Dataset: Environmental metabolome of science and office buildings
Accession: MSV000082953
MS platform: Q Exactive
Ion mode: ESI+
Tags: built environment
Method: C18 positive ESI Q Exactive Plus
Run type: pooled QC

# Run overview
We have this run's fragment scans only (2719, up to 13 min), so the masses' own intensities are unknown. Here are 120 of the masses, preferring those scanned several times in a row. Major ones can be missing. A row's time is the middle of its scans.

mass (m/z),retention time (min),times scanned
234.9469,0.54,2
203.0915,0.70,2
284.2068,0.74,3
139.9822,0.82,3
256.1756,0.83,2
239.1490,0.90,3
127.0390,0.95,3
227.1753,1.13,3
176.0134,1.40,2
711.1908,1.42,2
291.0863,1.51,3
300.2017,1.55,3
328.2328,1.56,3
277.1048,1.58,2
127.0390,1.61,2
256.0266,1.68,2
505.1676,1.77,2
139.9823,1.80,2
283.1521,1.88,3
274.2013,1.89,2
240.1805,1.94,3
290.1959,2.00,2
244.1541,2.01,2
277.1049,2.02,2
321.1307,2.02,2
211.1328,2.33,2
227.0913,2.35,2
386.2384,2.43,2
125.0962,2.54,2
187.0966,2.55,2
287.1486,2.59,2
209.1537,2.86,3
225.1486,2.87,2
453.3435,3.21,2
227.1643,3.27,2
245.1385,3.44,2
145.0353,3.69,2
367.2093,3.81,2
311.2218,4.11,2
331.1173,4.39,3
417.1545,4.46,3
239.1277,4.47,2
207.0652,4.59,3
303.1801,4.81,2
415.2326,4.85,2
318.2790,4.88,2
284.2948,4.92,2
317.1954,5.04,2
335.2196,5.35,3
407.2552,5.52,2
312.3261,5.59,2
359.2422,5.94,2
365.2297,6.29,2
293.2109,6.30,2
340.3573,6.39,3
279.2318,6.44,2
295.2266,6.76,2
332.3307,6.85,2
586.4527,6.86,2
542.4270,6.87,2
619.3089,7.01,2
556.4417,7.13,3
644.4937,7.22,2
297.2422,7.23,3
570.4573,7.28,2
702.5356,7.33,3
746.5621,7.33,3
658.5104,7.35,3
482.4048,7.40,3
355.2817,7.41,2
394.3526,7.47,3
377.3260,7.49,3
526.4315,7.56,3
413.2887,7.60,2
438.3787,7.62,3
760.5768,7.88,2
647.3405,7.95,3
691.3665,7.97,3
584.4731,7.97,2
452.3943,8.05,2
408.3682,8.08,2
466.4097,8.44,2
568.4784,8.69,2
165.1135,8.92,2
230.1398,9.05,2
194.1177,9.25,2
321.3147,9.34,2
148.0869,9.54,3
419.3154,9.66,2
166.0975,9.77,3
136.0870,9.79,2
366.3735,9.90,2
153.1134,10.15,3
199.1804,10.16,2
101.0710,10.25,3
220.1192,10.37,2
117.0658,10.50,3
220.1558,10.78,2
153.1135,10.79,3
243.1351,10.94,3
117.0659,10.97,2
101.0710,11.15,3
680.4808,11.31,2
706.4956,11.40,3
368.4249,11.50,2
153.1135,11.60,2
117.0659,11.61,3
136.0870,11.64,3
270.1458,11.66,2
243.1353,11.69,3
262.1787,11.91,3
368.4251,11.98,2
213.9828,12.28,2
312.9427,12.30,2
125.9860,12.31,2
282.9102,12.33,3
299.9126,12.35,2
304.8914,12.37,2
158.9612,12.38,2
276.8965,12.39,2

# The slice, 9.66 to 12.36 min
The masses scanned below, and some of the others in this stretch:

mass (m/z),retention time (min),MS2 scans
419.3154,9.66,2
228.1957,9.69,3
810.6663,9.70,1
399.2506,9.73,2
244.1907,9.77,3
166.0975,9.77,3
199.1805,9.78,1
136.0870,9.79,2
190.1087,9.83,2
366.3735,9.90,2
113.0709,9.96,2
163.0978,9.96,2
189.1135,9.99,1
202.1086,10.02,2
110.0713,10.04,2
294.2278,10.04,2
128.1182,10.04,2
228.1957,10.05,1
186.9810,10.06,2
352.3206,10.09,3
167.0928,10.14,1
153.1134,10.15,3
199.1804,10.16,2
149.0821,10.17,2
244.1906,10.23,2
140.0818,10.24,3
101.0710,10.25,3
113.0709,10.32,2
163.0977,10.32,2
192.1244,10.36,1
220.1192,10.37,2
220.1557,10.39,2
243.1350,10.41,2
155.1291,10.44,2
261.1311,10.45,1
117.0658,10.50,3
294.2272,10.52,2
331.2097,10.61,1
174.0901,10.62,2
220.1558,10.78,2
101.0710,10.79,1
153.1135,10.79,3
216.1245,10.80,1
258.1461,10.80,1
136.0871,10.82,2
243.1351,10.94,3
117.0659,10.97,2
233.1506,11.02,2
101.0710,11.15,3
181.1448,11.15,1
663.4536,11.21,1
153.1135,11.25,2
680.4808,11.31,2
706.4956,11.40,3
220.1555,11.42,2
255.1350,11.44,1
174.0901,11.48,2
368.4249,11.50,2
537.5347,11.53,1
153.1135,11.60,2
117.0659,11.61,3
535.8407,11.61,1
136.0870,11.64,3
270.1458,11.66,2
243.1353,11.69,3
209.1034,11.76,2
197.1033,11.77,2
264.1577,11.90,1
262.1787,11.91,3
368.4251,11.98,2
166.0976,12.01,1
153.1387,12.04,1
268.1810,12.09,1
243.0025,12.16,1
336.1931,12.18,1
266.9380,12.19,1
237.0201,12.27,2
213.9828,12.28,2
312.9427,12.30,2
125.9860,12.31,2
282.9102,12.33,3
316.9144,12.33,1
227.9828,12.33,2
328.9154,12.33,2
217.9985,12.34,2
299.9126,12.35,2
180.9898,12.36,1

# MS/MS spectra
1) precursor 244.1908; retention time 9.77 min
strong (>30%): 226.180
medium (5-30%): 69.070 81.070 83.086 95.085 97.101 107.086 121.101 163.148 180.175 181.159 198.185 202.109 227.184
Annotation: Ion C13H26NO3+, likely [M+H]+ of C13H25NO3; structure open. (p = 0.97).
Fragment ions: m/z 69.070 C5H9+ | m/z 81.070 C6H9+ | m/z 83.086 C6H11+ | m/z 95.085 C7H11+ | m/z 97.101 C7H13+ | m/z 107.086 C8H11+ | m/z 121.101 C9H13+ | m/z 163.148 C12H19+ | m/z 180.175 C12H22N+ (CH2O2 + H2O lost) | m/z 181.159 C12H21O+ (CH5NO2 lost) | m/z 198.185 C12H24NO+ (CH2O2 lost) | m/z 226.180 C13H24NO2+ (H2O lost)
Ranked candidates for C13H25NO3 [M+H]+: 13-amino-13-oxotridecanoic acid, NC(=O)CCCCCCCCCCCC(=O)O (in silico): 0.21 | none of these: 0.79

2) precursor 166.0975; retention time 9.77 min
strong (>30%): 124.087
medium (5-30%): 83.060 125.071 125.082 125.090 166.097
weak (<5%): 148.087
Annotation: Ion C8H12N3O+, likely [M+H]+ of C8H11N3O; structure open. (p = 0.90).
Fragment ions: m/z 83.060 C4H7N2+ (C4H5NO lost) | m/z 124.087 C6H10N3+ (C2H2O lost) | m/z 125.071 C6H9N2O+ (C2H3N lost) | m/z 148.087 C8H10N3+ (H2O lost) | m/z 166.097 C8H12N3O+ precursor
Ranked candidates for C8H11N3O [M+H]+: N-(2,5-dimethylpyrimidin-4-yl)acetamide, CC(=O)Nc1nc(C)ncc1C (in silico): 0.09 | CC(=O)Nc1cnc(C)nc1C (in silico): 0.04 | CC(=O)Nc1nc(C)cnc1C (in silico): 0.04 | none of these: 0.83

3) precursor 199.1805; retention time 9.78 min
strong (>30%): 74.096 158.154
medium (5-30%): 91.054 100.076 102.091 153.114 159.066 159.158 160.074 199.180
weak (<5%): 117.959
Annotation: The ion is C11H23N2O+. (p = 0.99).
Fragment ions: m/z 74.096 C4H12N+ | m/z 91.054 C7H7+ | m/z 100.076 C5H10NO+ (C6H13N lost) | m/z 102.091 C5H12NO+ (C6H11N lost) | m/z 158.154 C9H20NO+ (C2H3N lost) | m/z 199.180 C11H23N2O+ precursor

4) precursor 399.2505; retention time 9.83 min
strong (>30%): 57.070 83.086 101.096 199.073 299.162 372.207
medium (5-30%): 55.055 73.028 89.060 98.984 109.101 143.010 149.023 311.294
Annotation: Best structure, with high confidence: Tri(butoxyethyl)phosphate, CCCCOCCOP(=O)(OCCOCCCC)OCCOCCCC (C18H39O7P, [M+H]+). (p = 0.93).
Fragment ions: m/z 55.055 C4H7+ | m/z 57.070 C4H9+ from *CCCC | m/z 73.028 C3H5O2+ | m/z 83.086 C6H11+ | m/z 89.060 C4H9O2+ | m/z 98.984 H4O4P+ | m/z 101.096 C6H13O+ from *CCOCCCC | m/z 109.101 C8H13+ | m/z 143.010 C2H8O5P+ | m/z 199.073 C6H16O5P+ | m/z 299.162 C12H28O6P+ from *OP(=O)(OCCOCCCC)OCCOCCCC
Ranked candidates for C18H39O7P [M+H]+: Tri(butoxyethyl)phosphate, CCCCOCCOP(=O)(OCCOCCCC)OCCOCCCC: 0.93 | none of these: 0.07

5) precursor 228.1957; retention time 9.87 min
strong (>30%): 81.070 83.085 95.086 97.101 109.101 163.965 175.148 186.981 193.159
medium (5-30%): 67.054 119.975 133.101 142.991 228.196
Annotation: The ion is C13H26NO2+. (p = 0.99).
Fragment ions: m/z 67.054 C5H7+ | m/z 81.070 C6H9+ | m/z 83.085 C6H11+ | m/z 95.086 C7H11+ | m/z 97.101 C7H13+ | m/z 109.101 C8H13+ | m/z 133.101 C10H13+ | m/z 175.148 C13H19+ (2 H2O + NH3 lost) | m/z 193.159 C13H21O+ (H2O + NH3 lost) | m/z 228.196 C13H26NO2+ precursor

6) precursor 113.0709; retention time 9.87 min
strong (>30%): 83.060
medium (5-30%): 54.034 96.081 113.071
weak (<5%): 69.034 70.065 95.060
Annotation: The ion is C5H9N2O+. (p = 1.00).
Fragment ions: m/z 54.034 C3H4N+ (C2H5NO lost) | m/z 69.034 C4H5O+ (CH4N2 lost) | m/z 70.065 C4H8N+ (HNCO lost) | m/z 83.060 C4H7N2+ (CH2O lost) | m/z 95.060 C5H7N2+ (H2O lost) | m/z 113.071 C5H9N2O+ precursor

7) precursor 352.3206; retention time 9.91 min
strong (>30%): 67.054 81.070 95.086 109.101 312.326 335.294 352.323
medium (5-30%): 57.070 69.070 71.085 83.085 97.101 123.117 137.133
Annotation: The ion is C22H42NO2+. (p = 0.98).
Fragment ions: m/z 57.070 C4H9+ | m/z 67.054 C5H7+ | m/z 69.070 C5H9+ | m/z 71.085 C5H11+ | m/z 81.070 C6H9+ | m/z 83.085 C6H11+ | m/z 95.086 C7H11+ | m/z 97.101 C7H13+ | m/z 109.101 C8H13+ | m/z 123.117 C9H15+ | m/z 137.133 C10H17+ | m/z 335.294 C22H39O2+ (NH3 lost) | m/z 352.323 C22H42NO2+ precursor

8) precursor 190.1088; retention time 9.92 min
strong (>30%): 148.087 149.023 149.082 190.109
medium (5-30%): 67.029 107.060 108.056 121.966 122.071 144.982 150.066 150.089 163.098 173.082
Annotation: The ion is C9H12N5+. (p = 0.99).
Fragment ions: m/z 67.029 C3H3N2+ | m/z 107.060 C6H7N2+ (C3H5N3 lost) | m/z 108.056 C5H6N3+ (C4H6N2 lost) | m/z 122.071 C6H8N3+ (C3H4N2 lost) | m/z 148.087 C8H10N3+ (CH2N2 lost) | m/z 149.082 C7H9N4+ (C2H3N lost) | m/z 163.098 C8H11N4+ (HCN lost) | m/z 173.082 C9H9N4+ (NH3 lost) | m/z 190.109 C9H12N5+ precursor

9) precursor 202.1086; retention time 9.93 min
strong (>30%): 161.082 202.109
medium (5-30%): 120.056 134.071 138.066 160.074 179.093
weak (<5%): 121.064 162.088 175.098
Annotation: The ion is C10H12N5+. (p = 0.99).
Fragment ions: m/z 120.056 C6H6N3+ (C4H6N2 lost) | m/z 134.071 C7H8N3+ (C3H4N2 lost) | m/z 160.074 C8H8N4+• | m/z 161.082 C8H9N4+ (C2H3N lost) | m/z 175.098 C9H11N4+ (HCN lost) | m/z 202.109 C10H12N5+ precursor

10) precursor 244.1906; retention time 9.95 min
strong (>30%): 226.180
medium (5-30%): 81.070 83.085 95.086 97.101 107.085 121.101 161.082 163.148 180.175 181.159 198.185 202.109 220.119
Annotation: Ion C13H26NO3+, likely [M+H]+ of C13H25NO3; structure open. (p = 0.96). Class: Fatty Acyls.
Fragment ions: m/z 81.070 C6H9+ | m/z 83.085 C6H11+ | m/z 95.086 C7H11+ | m/z 97.101 C7H13+ | m/z 107.085 C8H11+ | m/z 121.101 C9H13+ | m/z 163.148 C12H19+ | m/z 180.175 C12H22N+ (CH2O2 + H2O lost) | m/z 181.159 C12H21O+ (CH5NO2 lost) | m/z 198.185 C12H24NO+ (CH2O2 lost) | m/z 226.180 C13H24NO2+ (H2O lost)
Ranked candidates for C13H25NO3 [M+H]+: 13-amino-13-oxotridecanoic acid, NC(=O)CCCCCCCCCCCC(=O)O (in silico): 0.21 | none of these: 0.79

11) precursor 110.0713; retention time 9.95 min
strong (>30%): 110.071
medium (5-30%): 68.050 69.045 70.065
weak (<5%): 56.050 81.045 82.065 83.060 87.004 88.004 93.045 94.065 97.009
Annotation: The ion is C5H8N3+. (p = 1.00).
Fragment ions: m/z 56.050 C3H6N+ (C2H2N2 lost) | m/z 68.050 C4H6N+ (CH2N2 lost) | m/z 69.045 C3H5N2+ (C2H3N lost) | m/z 70.065 C4H8N+ (CN2 lost) | m/z 81.045 C4H5N2+ (CH3N lost) | m/z 83.060 C4H7N2+ (HCN lost) | m/z 93.045 C5H5N2+ (NH3 lost) | m/z 110.071 C5H8N3+ precursor

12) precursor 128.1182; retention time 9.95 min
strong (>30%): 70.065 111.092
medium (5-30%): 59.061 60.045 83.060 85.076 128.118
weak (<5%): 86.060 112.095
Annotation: The ion is C6H14N3+. (p = 1.00).
Fragment ions: m/z 59.061 C2H7N2+ (C4H7N lost) | m/z 70.065 C4H8N+ (C2H6N2 lost) | m/z 83.060 C4H7N2+ (C2H7N lost) | m/z 85.076 C4H9N2+ (C2H5N lost) | m/z 111.092 C6H11N2+ (NH3 lost) | m/z 128.118 C6H14N3+ precursor
Ranked candidates for C6H13N3 [M+H]+: 2-(2-methyl-4,5-dihydroimidazol-1-yl)ethanamine, CC1=NCCN1CCN: 0.10 | none of these: 0.90

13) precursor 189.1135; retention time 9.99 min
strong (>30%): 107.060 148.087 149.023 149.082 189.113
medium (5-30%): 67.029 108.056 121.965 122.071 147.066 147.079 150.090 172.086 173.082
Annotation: The ion is C10H13N4+. (p = 0.94).
Fragment ions: m/z 67.029 C3H3N2+ | m/z 107.060 C6H7N2+ (C4H6N2 lost) | m/z 108.056 C5H6N3+ (C5H7N lost) | m/z 122.071 C6H8N3+ (C4H5N lost) | m/z 147.066 C7H7N4+ (C3H6 lost) | m/z 148.087 C8H10N3+ (C2H3N lost) | m/z 149.082 C7H9N4+ (C3H4 lost) | m/z 172.086 C10H10N3+ (NH3 lost) | m/z 173.082 C9H9N4+ (CH4 lost) | m/z 189.113 C10H13N4+ precursor

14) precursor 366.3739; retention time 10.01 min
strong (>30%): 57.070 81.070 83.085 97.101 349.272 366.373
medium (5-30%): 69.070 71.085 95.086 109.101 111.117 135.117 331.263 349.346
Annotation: The ion is C24H48NO+. (p = 0.99).
Fragment ions: m/z 57.070 C4H9+ | m/z 69.070 C5H9+ | m/z 71.085 C5H11+ | m/z 81.070 C6H9+ | m/z 83.085 C6H11+ | m/z 95.086 C7H11+ | m/z 97.101 C7H13+ | m/z 109.101 C8H13+ | m/z 111.117 C8H15+ | m/z 135.117 C10H15+ | m/z 349.346 C24H45O+ (NH3 lost) | m/z 366.373 C24H48NO+ precursor

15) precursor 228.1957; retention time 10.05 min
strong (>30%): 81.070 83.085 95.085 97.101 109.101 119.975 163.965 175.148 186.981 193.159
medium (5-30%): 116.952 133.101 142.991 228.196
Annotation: The ion is C13H26NO2+. (p = 0.99).
Fragment ions: m/z 81.070 C6H9+ | m/z 83.085 C6H11+ | m/z 95.085 C7H11+ | m/z 97.101 C7H13+ | m/z 109.101 C8H13+ | m/z 133.101 C10H13+ | m/z 175.148 C13H19+ (2 H2O + NH3 lost) | m/z 193.159 C13H21O+ (H2O + NH3 lost) | m/z 228.196 C13H26NO2+ precursor

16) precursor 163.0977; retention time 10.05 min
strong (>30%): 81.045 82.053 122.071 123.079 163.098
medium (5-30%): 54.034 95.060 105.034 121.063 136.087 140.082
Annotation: The ion is C8H11N4+. (p = 1.00).
Fragment ions: m/z 54.034 C3H4N+ | m/z 81.045 C4H5N2+ (C4H6N2 lost) | m/z 95.060 C5H7N2+ (C3H4N2 lost) | m/z 122.071 C6H8N3+ (C2H3N lost) | m/z 123.079 C6H9N3+• | m/z 136.087 C7H10N3+ (HCN lost) | m/z 163.098 C8H11N4+ precursor

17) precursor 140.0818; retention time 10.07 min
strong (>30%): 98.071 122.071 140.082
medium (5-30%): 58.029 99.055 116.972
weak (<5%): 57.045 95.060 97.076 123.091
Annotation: The ion is C6H10N3O+. (p = 0.99).
Fragment ions: m/z 57.045 C2H5N2+ (C4H5NO lost) | m/z 58.029 C2H4NO+ (C4H6N2 lost) | m/z 95.060 C5H7N2+ (CH3NO lost) | m/z 97.076 C5H9N2+ (HNCO lost) | m/z 98.071 C4H8N3+ (C2H2O lost) | m/z 99.055 C4H7N2O+ (C2H3N lost) | m/z 122.071 C6H8N3+ (H2O lost) | m/z 140.082 C6H10N3O+ precursor

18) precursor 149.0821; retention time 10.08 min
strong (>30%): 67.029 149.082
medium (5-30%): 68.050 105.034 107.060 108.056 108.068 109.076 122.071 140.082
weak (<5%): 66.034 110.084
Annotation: The ion is C7H9N4+. (p = 1.00).
Fragment ions: m/z 66.034 C4H4N+ (C3H5N3 lost) | m/z 67.029 C3H3N2+ (C4H6N2 lost) | m/z 68.050 C4H6N+ (C3H3N3 lost) | m/z 107.060 C6H7N2+ (CH2N2 lost) | m/z 108.056 C5H6N3+ (C2H3N lost) | m/z 108.068 C6H8N2+• | m/z 109.076 C6H9N2+ (CN2 lost) | m/z 122.071 C6H8N3+ (HCN lost) | m/z 149.082 C7H9N4+ precursor

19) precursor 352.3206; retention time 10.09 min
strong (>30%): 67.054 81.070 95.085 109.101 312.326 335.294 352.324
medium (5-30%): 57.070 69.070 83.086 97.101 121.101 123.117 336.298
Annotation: The ion is C22H42NO2+. (p = 0.98).
Fragment ions: m/z 57.070 C4H9+ | m/z 67.054 C5H7+ | m/z 69.070 C5H9+ | m/z 81.070 C6H9+ | m/z 83.086 C6H11+ | m/z 95.085 C7H11+ | m/z 97.101 C7H13+ | m/z 109.101 C8H13+ | m/z 121.101 C9H13+ | m/z 123.117 C9H15+ | m/z 335.294 C22H39O2+ (NH3 lost) | m/z 352.324 C22H42NO2+ precursor

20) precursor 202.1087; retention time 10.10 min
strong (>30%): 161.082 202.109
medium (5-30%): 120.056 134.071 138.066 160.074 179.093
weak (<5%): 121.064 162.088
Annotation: The ion is C10H12N5+. (p = 0.99).
Fragment ions: m/z 120.056 C6H6N3+ (C4H6N2 lost) | m/z 134.071 C7H8N3+ (C3H4N2 lost) | m/z 160.074 C8H8N4+• | m/z 161.082 C8H9N4+ (C2H3N lost) | m/z 202.109 C10H12N5+ precursor

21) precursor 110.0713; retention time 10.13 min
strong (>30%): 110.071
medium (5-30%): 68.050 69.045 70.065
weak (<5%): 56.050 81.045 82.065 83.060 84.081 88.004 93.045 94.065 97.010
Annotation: The ion is C5H8N3+. Possibly formed in the source. (p = 1.00).
Fragment ions: m/z 56.050 C3H6N+ (C2H2N2 lost) | m/z 68.050 C4H6N+ (CH2N2 lost) | m/z 69.045 C3H5N2+ (C2H3N lost) | m/z 70.065 C4H8N+ (CN2 lost) | m/z 81.045 C4H5N2+ (CH3N lost) | m/z 83.060 C4H7N2+ (HCN lost) | m/z 93.045 C5H5N2+ (NH3 lost) | m/z 110.071 C5H8N3+ precursor

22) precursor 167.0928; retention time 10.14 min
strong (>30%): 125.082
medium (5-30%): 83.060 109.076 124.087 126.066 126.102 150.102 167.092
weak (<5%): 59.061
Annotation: Ion C7H11N4O+, likely [M+H]+ of C7H10N4O; structure open. (p = 0.94).
Fragment ions: m/z 59.061 C2H7N2+ | m/z 83.060 C4H7N2+ (C3H4N2O lost) | m/z 109.076 C6H9N2+ (CH2N2O lost) | m/z 124.087 C6H10N3+ (HNCO lost) | m/z 125.082 C5H9N4+ (C2H2O lost) | m/z 126.066 C5H8N3O+ (C2H3N lost) | m/z 167.092 C7H11N4O+ precursor
Ranked candidates for C7H10N4O [M+H]+: CC(=O)Nc1nc(C)nc(C)n1 (in silico): 0.06 | CC(=O)Nc1nnc(C)c(C)n1 (in silico): 0.05 | N-[6-(methylamino)pyrimidin-4-yl]acetamide, CNc1cc(NC(C)=O)ncn1: 0.04 | none of these: 0.85

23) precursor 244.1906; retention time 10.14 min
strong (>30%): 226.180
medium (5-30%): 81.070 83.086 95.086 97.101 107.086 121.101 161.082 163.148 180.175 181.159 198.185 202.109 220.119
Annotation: Ion C13H26NO3+, likely [M+H]+ of C13H25NO3; structure open. (p = 0.96).
Fragment ions: m/z 81.070 C6H9+ | m/z 83.086 C6H11+ | m/z 95.086 C7H11+ | m/z 97.101 C7H13+ | m/z 107.086 C8H11+ | m/z 121.101 C9H13+ | m/z 163.148 C12H19+ | m/z 180.175 C12H22N+ (CH2O2 + H2O lost) | m/z 181.159 C12H21O+ (CH5NO2 lost) | m/z 198.185 C12H24NO+ (CH2O2 lost) | m/z 226.180 C13H24NO2+ (H2O lost)
Ranked candidates for C13H25NO3 [M+H]+: 13-amino-13-oxotridecanoic acid, NC(=O)CCCCCCCCCCCC(=O)O (in silico): 0.21 | none of these: 0.79

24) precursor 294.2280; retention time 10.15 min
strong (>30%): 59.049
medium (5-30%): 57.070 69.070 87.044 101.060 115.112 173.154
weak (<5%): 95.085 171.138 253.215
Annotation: Ion C14H32NO5+, likely [M+NH4]+ of C14H28O5; structure open. (p = 0.95).
Fragment ions: m/z 57.070 C4H9+ | m/z 59.049 C3H7O+ | m/z 69.070 C5H9+ | m/z 87.044 C4H7O2+ | m/z 95.085 C7H11+ | m/z 101.060 C5H9O2+ | m/z 115.112 C7H15O+ | m/z 173.154 C10H21O2+

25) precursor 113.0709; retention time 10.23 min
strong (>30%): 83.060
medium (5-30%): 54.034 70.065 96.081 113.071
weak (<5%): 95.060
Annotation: The ion is C5H9N2O+. (p = 1.00).
Fragment ions: m/z 54.034 C3H4N+ (C2H5NO lost) | m/z 70.065 C4H8N+ (HNCO lost) | m/z 83.060 C4H7N2+ (CH2O lost) | m/z 95.060 C5H7N2+ (H2O lost) | m/z 113.071 C5H9N2O+ precursor

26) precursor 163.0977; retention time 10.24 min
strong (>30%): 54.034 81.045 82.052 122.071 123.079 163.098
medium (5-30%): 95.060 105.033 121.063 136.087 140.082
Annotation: The ion is C8H11N4+. (p = 1.00).
Fragment ions: m/z 54.034 C3H4N+ | m/z 81.045 C4H5N2+ (C4H6N2 lost) | m/z 95.060 C5H7N2+ (C3H4N2 lost) | m/z 122.071 C6H8N3+ (C2H3N lost) | m/z 123.079 C6H9N3+• | m/z 136.087 C7H10N3+ (HCN lost) | m/z 163.098 C8H11N4+ precursor

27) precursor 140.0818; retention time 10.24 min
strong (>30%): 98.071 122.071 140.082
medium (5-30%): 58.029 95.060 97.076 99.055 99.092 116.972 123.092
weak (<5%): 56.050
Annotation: The ion is C6H10N3O+. (p = 0.99).
Fragment ions: m/z 56.050 C3H6N+ (C3H4N2O lost) | m/z 58.029 C2H4NO+ (C4H6N2 lost) | m/z 95.060 C5H7N2+ (CH3NO lost) | m/z 97.076 C5H9N2+ (HNCO lost) | m/z 98.071 C4H8N3+ (C2H2O lost) | m/z 99.055 C4H7N2O+ (C2H3N lost) | m/z 122.071 C6H8N3+ (H2O lost) | m/z 140.082 C6H10N3O+ precursor

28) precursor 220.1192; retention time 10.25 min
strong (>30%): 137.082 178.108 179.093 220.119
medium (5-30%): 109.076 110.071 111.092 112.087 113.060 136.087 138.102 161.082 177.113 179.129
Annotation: Tentative composition C10H14N5O+. (p = 0.69).
Fragment ions: m/z 109.076 C6H9N2+ | m/z 110.071 C5H8N3+ | m/z 111.092 C6H11N2+ | m/z 112.087 C5H10N3+ | m/z 136.087 C7H10N3+ (C3H4N2O lost) | m/z 137.082 C6H9N4+ (C4H5NO lost) | m/z 138.102 C7H12N3+ (C3H2N2O lost) | m/z 161.082 C8H9N4+ (C2H5NO lost) | m/z 178.108 C8H12N5+ (C2H2O lost) | m/z 179.093 C8H11N4O+ (C2H3N lost) | m/z 220.119 C10H14N5O+ precursor

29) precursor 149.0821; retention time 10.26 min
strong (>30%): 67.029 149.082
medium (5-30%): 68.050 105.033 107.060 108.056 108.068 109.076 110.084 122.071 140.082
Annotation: The ion is C7H9N4+. (p = 1.00).
Fragment ions: m/z 67.029 C3H3N2+ (C4H6N2 lost) | m/z 68.050 C4H6N+ (C3H3N3 lost) | m/z 107.060 C6H7N2+ (CH2N2 lost) | m/z 108.056 C5H6N3+ (C2H3N lost) | m/z 108.068 C6H8N2+• | m/z 109.076 C6H9N2+ (CN2 lost) | m/z 122.071 C6H8N3+ (HCN lost) | m/z 149.082 C7H9N4+ precursor

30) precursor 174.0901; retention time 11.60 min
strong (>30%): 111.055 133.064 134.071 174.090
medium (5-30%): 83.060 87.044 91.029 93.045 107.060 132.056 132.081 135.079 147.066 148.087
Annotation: Small ions: 147.066 C7H7N4+, 134.071 C7H8N3+, 132.081 C9H10N+, 132.056 C7H6N3+, 107.060 C6H7N2+.

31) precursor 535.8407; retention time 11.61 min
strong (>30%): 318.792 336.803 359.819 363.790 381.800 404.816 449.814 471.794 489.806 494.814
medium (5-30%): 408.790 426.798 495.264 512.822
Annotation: Reads as inorganic or metal-containing ion. (p = 0.80)

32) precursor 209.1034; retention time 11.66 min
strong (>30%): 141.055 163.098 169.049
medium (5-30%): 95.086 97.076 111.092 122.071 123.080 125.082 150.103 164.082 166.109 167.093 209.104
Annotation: Tentative composition C9H13N4O2+. This scan alone may not settle the call. (p = 0.76).
Fragment ions: m/z 95.086 C7H11+ | m/z 97.076 C5H9N2+ | m/z 111.092 C6H11N2+ (C3H2N2O2 lost) | m/z 122.071 C6H8N3+ (C3H5NO2 lost) | m/z 125.082 C5H9N4+ (C4H4O2 lost) | m/z 150.103 C8H12N3+ (CHNO2 lost) | m/z 163.098 C8H11N4+ (CH2O2 lost) | m/z 164.082 C8H10N3O+ (CH3NO lost) | m/z 167.093 C7H11N4O+ (C2H2O lost) | m/z 209.104 C9H13N4O2+ precursor

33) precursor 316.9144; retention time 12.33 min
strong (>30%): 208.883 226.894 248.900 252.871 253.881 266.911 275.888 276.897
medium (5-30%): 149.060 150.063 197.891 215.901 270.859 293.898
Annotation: Reads as inorganic or metal-containing ion. (p = 0.80)

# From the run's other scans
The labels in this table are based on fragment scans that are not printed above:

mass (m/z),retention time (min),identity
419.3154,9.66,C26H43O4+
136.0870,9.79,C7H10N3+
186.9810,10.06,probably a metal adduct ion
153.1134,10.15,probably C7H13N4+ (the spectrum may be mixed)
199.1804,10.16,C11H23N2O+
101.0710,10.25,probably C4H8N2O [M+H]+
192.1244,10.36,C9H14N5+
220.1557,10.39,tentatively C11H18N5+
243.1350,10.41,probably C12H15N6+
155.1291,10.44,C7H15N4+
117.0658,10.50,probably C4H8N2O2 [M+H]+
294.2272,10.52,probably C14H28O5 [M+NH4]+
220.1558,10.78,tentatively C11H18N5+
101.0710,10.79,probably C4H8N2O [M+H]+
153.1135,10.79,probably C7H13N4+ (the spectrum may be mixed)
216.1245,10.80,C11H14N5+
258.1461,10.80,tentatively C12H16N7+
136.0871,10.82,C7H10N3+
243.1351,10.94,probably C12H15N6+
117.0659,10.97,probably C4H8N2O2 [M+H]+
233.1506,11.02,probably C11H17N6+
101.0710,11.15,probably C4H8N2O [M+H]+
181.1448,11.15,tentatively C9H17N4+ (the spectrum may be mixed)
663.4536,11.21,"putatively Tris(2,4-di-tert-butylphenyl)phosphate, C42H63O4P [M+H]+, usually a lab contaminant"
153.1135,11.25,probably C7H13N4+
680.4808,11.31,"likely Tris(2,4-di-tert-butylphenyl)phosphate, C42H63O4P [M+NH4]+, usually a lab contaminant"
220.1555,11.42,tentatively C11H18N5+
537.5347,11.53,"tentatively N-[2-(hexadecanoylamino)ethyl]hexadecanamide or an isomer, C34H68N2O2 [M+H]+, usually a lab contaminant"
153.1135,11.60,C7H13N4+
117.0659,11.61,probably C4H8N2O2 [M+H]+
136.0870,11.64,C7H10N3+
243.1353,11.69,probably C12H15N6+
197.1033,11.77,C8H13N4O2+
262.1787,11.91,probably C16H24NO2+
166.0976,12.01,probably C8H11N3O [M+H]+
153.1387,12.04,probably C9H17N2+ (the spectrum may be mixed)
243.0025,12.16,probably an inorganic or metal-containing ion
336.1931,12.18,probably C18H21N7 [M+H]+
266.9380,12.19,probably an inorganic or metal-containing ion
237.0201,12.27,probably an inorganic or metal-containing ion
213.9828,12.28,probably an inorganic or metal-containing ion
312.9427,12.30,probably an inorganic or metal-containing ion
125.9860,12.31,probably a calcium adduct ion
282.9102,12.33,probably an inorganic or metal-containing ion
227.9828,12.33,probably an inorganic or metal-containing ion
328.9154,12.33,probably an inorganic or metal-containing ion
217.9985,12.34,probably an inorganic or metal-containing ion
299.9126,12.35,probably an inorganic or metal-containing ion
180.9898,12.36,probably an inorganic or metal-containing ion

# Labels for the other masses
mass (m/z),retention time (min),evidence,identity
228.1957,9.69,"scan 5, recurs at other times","C13H26NO2+ (perhaps background, or a peak's tail)"
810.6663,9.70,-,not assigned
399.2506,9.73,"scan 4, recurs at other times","Tri(butoxyethyl)phosphate, C18H39O7P [M+H]+, usually a lab contaminant (perhaps background, or a peak's tail)"
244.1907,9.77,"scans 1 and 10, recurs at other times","probably C13H25NO3 [M+H]+ (perhaps background, or a peak's tail)"
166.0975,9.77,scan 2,probably C8H11N3O [M+H]+
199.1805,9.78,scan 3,C11H23N2O+
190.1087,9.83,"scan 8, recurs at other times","C9H12N5+ (perhaps background, or a peak's tail)"
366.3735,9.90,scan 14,C24H48NO+
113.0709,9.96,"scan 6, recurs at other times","C5H9N2O+ (perhaps background, or a peak's tail)"
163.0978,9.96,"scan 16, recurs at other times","C8H11N4+ (perhaps background, or a peak's tail)"
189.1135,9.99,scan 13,C10H13N4+
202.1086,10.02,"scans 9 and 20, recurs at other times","C10H12N5+ (perhaps background, or a peak's tail)"
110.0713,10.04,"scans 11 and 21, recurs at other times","C5H8N3+ (perhaps background, or a peak's tail)"
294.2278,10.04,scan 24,probably C14H28O5 [M+NH4]+
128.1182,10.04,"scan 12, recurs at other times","C6H14N3+ (perhaps background, or a peak's tail)"
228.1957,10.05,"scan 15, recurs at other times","C13H26NO2+ (perhaps background, or a peak's tail)"
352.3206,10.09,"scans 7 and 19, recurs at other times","C22H42NO2+ (perhaps background, or a peak's tail)"
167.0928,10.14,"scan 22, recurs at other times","probably C7H10N4O [M+H]+ (perhaps background, or a peak's tail)"
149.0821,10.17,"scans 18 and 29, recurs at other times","C7H9N4+ (perhaps background, or a peak's tail)"
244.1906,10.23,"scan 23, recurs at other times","probably C13H25NO3 [M+H]+ (perhaps background, or a peak's tail)"
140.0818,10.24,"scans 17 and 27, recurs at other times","C6H10N3O+ (perhaps background, or a peak's tail)"
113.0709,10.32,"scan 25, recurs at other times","C5H9N2O+ (perhaps background, or a peak's tail)"
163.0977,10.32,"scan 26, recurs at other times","C8H11N4+ (perhaps background, or a peak's tail)"
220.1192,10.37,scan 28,tentatively C10H14N5O+
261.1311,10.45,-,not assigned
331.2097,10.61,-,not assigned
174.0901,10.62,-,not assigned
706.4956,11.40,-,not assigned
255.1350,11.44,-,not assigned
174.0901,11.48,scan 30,not assigned
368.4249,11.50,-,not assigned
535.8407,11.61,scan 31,probably an inorganic or metal-containing ion
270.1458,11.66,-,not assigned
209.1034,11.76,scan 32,tentatively C9H13N4O2+
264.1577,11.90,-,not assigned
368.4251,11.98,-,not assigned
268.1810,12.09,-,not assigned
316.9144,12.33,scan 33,probably an inorganic or metal-containing ion